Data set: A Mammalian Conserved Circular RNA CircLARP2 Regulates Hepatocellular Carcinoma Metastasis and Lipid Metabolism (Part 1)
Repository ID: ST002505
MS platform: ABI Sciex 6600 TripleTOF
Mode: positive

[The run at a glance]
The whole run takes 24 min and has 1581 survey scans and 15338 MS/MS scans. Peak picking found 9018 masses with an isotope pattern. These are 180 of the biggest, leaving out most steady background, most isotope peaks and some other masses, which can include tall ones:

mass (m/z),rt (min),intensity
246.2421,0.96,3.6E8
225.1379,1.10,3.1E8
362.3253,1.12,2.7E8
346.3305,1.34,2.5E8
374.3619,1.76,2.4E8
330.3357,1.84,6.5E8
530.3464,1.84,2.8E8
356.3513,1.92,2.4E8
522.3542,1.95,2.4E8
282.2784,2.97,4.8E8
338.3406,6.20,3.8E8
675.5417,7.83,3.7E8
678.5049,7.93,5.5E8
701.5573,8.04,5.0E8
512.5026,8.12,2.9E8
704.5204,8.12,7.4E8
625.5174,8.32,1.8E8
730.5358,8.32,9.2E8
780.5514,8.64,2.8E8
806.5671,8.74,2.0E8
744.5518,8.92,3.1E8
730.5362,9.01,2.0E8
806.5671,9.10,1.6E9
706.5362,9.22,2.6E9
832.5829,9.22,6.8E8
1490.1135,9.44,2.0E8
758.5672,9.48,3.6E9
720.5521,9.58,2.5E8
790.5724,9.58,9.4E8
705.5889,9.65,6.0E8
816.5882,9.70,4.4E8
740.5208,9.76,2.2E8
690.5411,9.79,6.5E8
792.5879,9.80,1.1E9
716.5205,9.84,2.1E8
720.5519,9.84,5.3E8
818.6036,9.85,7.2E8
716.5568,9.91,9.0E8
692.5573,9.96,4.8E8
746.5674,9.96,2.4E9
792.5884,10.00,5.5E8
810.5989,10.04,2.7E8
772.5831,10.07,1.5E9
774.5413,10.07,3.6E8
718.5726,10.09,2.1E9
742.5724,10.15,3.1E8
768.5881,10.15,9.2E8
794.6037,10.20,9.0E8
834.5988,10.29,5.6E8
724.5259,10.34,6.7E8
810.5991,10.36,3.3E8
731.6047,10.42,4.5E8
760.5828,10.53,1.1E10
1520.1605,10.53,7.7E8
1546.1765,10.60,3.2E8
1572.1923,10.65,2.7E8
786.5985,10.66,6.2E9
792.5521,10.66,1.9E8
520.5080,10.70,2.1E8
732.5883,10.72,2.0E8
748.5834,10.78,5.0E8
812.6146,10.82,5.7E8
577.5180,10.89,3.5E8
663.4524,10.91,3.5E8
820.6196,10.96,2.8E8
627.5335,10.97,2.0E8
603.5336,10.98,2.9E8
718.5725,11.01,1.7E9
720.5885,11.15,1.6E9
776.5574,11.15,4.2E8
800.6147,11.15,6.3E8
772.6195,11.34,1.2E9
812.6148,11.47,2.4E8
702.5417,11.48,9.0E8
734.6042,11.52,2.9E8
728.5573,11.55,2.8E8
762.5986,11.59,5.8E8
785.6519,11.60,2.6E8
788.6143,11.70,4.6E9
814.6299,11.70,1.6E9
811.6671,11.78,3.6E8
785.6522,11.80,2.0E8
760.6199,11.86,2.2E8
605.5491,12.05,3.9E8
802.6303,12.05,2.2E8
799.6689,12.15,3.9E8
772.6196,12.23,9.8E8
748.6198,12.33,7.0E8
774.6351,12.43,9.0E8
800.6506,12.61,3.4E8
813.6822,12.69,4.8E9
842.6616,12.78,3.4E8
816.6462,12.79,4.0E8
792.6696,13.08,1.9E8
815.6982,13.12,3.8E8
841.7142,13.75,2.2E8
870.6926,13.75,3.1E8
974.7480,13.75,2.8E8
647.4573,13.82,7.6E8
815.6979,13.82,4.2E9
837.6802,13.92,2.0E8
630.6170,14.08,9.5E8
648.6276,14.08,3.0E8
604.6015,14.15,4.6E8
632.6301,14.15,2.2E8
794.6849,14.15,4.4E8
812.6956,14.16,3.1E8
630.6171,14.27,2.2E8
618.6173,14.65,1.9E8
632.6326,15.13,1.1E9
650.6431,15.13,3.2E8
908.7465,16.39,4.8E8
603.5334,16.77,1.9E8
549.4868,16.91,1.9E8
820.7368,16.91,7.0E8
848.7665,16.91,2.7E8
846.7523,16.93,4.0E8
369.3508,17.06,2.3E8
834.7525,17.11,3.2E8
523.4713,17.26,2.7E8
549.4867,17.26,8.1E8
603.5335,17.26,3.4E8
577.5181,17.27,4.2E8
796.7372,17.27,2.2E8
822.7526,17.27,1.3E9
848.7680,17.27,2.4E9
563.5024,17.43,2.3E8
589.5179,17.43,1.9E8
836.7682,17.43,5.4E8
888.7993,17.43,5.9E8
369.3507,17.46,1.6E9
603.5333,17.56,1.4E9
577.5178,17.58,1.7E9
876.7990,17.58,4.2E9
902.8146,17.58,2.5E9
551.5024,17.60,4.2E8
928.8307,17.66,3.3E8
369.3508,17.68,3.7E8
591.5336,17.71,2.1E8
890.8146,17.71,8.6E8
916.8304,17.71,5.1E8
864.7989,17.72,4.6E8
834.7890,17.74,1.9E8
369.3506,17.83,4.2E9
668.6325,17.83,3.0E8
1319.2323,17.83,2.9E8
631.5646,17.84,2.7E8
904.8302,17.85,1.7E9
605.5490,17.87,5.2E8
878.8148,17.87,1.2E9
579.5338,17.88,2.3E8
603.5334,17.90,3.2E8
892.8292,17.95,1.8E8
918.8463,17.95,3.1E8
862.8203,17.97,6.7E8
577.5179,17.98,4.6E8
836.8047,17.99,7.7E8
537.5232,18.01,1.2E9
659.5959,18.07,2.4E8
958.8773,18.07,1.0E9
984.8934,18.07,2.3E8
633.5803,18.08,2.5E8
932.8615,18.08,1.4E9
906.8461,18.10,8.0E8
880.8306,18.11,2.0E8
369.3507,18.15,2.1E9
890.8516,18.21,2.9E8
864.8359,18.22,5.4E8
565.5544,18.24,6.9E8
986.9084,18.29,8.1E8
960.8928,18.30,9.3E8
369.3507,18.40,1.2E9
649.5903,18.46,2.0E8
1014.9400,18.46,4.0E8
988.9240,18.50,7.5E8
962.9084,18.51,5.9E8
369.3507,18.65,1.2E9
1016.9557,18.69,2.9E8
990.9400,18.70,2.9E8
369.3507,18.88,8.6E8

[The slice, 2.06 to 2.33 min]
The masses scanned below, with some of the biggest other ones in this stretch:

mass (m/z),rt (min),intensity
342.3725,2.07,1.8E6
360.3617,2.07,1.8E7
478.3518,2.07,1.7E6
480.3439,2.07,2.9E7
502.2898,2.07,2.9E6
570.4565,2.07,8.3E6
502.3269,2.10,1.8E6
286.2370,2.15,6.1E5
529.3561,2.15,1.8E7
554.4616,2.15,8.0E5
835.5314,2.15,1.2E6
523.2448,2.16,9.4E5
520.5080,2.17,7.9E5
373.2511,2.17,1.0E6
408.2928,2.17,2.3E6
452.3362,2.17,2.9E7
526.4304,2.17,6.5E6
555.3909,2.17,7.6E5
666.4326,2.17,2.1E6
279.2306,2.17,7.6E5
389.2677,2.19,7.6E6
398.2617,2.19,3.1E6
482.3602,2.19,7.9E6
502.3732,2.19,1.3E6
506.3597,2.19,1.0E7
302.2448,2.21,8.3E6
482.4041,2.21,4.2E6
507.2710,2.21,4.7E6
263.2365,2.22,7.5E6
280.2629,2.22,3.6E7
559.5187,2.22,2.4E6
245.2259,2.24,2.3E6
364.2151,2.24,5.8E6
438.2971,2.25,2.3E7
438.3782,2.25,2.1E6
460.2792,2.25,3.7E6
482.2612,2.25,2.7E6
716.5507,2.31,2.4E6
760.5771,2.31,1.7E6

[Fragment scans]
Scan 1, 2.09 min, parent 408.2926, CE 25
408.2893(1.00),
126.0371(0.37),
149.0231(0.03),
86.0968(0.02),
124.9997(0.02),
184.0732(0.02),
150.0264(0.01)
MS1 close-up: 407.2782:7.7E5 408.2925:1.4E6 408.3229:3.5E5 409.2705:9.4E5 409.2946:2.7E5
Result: Tentative formulas, best first: C24H42NO2S+ 0.52. Top candidate: [M+H]+ of C24H41NO2S. Assuming C24H42NO2S+: fragments: 126.0371 C6H8NS+, 86.0968 C5H12N+.

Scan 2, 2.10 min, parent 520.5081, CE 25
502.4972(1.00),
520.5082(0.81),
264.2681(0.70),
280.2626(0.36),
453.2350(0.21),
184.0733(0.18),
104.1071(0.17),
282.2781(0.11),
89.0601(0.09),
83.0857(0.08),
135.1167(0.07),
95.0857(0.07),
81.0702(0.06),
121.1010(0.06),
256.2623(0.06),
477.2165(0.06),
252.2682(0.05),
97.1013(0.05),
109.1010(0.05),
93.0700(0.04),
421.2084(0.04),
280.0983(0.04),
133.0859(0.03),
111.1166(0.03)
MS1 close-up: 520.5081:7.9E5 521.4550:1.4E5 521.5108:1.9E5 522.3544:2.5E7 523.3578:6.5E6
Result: Cer 18:1;O2/16:0, C34H67NO3, [M+H-H2O]+; ceramide by its class-specific fragments. Double-bond positions are not determined.
Assigned peaks:
81.0702 = C6H9+
83.0857 = C6H11+
95.0857 = C7H11+
97.1013 = C7H13+
109.1010 = C8H13+
121.1010 = C9H13+
135.1167 = C10H15+
252.2682 = C17H34N+
264.2681 = C18H34N+
502.4972 = C34H64NO+ (loss of H2O)
520.5082 = C34H66NO2+ (precursor)

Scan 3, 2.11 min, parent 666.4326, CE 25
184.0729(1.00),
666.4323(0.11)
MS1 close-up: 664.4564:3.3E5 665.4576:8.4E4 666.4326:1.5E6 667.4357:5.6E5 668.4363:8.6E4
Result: The ion is C33H65NO10P+.
Assigned peaks:
184.0729 = C5H15NO4P+
666.4323 = C33H65NO10P+ (precursor)

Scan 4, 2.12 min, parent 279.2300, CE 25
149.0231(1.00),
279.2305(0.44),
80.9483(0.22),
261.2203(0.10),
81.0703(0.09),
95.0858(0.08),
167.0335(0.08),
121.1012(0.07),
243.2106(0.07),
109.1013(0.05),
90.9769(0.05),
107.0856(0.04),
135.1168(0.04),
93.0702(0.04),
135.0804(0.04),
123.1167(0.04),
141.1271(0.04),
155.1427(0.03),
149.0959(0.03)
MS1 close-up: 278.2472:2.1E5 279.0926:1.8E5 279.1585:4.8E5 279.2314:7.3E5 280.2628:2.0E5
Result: The ion is C18H31O2+. Some main peaks are unassigned, so the spectrum may be mixed. The spectrum may be mixed.

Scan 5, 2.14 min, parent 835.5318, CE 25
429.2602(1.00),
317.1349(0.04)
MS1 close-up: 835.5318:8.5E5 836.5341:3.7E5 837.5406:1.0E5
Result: Ion formula probably C48H76NaO10+.
Assigned peaks:
429.2602 = C24H38NaO5+

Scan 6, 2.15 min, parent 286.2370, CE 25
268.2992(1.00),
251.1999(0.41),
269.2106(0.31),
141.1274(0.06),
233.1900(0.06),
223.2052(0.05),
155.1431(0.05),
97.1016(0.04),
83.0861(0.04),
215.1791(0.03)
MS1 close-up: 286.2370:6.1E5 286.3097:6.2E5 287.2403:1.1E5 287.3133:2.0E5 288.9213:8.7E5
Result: C16H32NO3+; most likely C16H28O3 as [M+NH4]+. No structure assigned. The spectrum may be mixed.

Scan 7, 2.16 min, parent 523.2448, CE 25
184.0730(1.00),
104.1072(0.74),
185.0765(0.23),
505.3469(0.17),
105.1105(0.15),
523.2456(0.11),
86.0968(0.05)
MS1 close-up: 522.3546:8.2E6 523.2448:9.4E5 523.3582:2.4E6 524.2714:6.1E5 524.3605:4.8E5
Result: By mass alone: 104.1072 C5H14NO+, 86.0968 C5H12N+. The spectrum may be mixed.

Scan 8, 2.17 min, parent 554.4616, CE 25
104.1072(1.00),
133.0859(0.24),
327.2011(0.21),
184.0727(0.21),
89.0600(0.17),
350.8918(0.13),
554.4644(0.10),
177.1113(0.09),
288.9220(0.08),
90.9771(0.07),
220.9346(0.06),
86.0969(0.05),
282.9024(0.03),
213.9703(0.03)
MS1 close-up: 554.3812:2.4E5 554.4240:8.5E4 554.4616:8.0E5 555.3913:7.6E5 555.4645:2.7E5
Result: By mass alone: 133.0859 C6H13O3+, 104.1072 C5H14NO+, 89.0600 C4H9O2+, 86.0969 C5H12N+.

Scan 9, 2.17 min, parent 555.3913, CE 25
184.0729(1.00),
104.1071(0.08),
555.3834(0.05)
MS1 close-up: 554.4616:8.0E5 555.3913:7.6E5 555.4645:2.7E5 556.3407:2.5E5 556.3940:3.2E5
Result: Tentative formulas, best first: C30H56N2O5P+ 0.23. By mass alone: 104.1071 C5H14NO+.

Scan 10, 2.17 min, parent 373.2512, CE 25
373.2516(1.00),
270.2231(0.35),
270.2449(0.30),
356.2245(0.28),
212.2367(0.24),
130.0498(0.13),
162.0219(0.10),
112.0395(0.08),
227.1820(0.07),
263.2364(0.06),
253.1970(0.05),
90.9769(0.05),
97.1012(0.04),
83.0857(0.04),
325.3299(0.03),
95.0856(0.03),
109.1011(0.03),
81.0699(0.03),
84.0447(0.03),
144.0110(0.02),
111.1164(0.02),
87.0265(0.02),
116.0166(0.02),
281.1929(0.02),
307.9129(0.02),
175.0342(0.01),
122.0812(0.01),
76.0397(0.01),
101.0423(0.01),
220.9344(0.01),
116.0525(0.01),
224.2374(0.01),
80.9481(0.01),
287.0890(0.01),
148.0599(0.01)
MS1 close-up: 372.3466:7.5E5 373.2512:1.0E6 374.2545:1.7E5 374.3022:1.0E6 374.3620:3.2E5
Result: Ion formula probably C22H38KO2+. Another ion of the same compound would help confirm this.

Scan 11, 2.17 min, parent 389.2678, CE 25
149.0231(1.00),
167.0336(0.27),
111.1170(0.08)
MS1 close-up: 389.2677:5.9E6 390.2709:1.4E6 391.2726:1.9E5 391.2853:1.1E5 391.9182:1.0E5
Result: The ion is C24H37O4+.
Assigned peaks:
111.1170 = C8H15+
149.0231 = C8H5O3+
167.0336 = C8H7O4+

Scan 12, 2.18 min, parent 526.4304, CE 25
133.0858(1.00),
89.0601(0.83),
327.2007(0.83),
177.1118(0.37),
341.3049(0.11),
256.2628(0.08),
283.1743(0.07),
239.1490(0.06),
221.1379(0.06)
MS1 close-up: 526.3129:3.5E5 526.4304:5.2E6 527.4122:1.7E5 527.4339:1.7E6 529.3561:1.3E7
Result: C27H60NO8+; most likely C27H56O8 as [M+NH4]+. No structure assigned.
Assigned peaks:
239.1490 = C10H23O6+
256.2628 = C16H34NO+
327.2007 = C14H31O8+ (loss of C13H29N)
Possible structures for C27H56O8 [M+NH4]+ (probability):
CCCCCCCCCCCCCOCCOCCOCCOCCOCCOCCOCCO (19%)
CCCCCCCCCCCC(C)OCCOCCOCCOCCOCCOCCOCCO (in silico) (10%)
something else (71%)

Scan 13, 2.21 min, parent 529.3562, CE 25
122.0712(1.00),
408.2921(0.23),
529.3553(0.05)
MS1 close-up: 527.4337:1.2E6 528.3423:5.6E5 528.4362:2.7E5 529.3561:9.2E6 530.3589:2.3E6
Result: C30H49N4O2S+; most likely C30H49N4O2S as [M]+. No structure assigned.
Assigned peaks:
122.0712 = C6H8N3+
529.3553 = C30H49N4O2S+ (precursor)
Possible structures for C30H49N4O2S [M]+ (probability):
CCCCCCCCC=CCCCCCCCC(=O)OCCc1sc[n+](Cc2cnc(C)nc2N)c1C (in silico) (14%)
something else (86%)

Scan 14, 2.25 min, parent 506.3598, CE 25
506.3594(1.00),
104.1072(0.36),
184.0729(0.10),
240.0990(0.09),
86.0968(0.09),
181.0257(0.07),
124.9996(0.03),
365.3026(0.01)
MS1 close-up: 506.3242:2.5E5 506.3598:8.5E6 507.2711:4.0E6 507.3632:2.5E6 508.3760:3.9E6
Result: Lipid LPC O-18:2 (C26H52NO6P, [M+H]+); chains and positions are not fixed.
Assigned peaks:
86.0968 = C5H12N+
104.1072 = C5H14NO+
124.9996 = C2H6O4P+
181.0257 = C5H10O5P+
184.0729 = C5H15NO4P+
240.0990 = C8H19NO5P+
506.3594 = C26H53NO6P+ (precursor)

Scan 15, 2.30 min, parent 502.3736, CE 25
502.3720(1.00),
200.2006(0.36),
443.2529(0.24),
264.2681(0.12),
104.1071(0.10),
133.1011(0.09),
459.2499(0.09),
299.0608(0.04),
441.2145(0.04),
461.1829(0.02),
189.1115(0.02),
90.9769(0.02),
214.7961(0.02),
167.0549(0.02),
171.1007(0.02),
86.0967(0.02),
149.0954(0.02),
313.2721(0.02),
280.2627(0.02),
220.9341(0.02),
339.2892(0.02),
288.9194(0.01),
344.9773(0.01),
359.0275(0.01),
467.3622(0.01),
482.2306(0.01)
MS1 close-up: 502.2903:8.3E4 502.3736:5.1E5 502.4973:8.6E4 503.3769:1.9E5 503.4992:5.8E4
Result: By mass alone: 133.1011 C10H13+, 104.1071 C5H14NO+, 86.0967 C5H12N+.

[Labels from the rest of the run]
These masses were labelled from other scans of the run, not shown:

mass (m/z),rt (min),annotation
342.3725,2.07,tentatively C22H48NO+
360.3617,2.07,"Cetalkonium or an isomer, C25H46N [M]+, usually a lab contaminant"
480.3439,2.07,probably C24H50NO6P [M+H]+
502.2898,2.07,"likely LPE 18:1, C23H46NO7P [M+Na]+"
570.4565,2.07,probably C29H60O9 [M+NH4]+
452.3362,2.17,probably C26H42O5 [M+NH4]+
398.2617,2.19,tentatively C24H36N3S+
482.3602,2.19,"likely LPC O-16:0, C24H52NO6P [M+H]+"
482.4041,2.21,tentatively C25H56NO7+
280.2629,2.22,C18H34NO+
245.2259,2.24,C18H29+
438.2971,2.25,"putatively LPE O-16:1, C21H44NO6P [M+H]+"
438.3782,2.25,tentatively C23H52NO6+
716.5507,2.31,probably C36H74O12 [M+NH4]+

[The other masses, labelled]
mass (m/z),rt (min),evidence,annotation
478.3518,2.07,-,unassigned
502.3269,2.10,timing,probably [M+Na]+ of the molecule that gives 480.3439 (C24H50NO6P)
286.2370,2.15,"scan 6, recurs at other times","probably C16H28O3 [M+NH4]+ (the spectrum may be mixed) (perhaps background, or a peak's tail)"
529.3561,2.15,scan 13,probably C30H49N4O2S [M]+
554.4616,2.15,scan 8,unassigned
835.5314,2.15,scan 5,tentatively C48H76NaO10+
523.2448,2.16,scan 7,unassigned
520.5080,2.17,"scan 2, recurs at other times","Cer 18:1;O2/16:0, C34H67NO3 [M+H-H2O]+ (perhaps background, or a peak's tail)"
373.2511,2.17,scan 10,tentatively C22H38KO2+
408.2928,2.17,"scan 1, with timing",probably an in-source fragment of the molecule that gives 529.3561 (C30H49N4O2S)
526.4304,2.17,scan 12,probably C27H56O8 [M+NH4]+
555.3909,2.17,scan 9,unassigned
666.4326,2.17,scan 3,C33H65NO10P+
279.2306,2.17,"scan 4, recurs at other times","probably C18H31O2+ (the spectrum may be mixed) (perhaps background, or a peak's tail)"
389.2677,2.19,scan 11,C24H37O4+
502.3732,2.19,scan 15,unassigned
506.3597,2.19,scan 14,"LPC O-18:2, C26H52NO6P [M+H]+"
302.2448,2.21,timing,probably [M+Na]+ of the molecule that gives 280.2629 (C18H33NO)
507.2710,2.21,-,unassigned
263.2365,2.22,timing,probably [M+H-NH3]+ of the molecule that gives 280.2629 (C18H33NO)
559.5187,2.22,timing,probably [2M+H]+ of the molecule that gives 280.2629 (C18H33NO)
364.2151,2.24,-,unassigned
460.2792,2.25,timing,probably [M+Na]+ of the molecule that gives 438.2971 (putatively LPE O-16:1)
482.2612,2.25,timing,probably [M+2Na-H]+ of the molecule that gives 438.2971 (putatively LPE O-16:1)
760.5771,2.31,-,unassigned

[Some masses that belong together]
- At 2.07 min, 2 masses probably come from one molecule, C24H50NO6P: 480.3439 [M+H]+ and 502.3269 [M+Na]+.
- At 2.15 min, 2 masses probably come from one molecule, C30H49N4O2S: 529.3561 [M]+ and 408.2928 fragment.
- At 2.22 min, 4 masses probably come from one molecule, C18H33NO: 280.2629 [M+H]+, 302.2448 [M+Na]+, 559.5187 [2M+H]+ and 263.2365 [M+H-NH3]+.
- At 2.25 min, 3 masses probably come from one molecule, putatively LPE O-16:1 (C21H44NO6P): 438.2971 [M+H]+, 460.2792 [M+Na]+ and 482.2612 [M+2Na-H]+.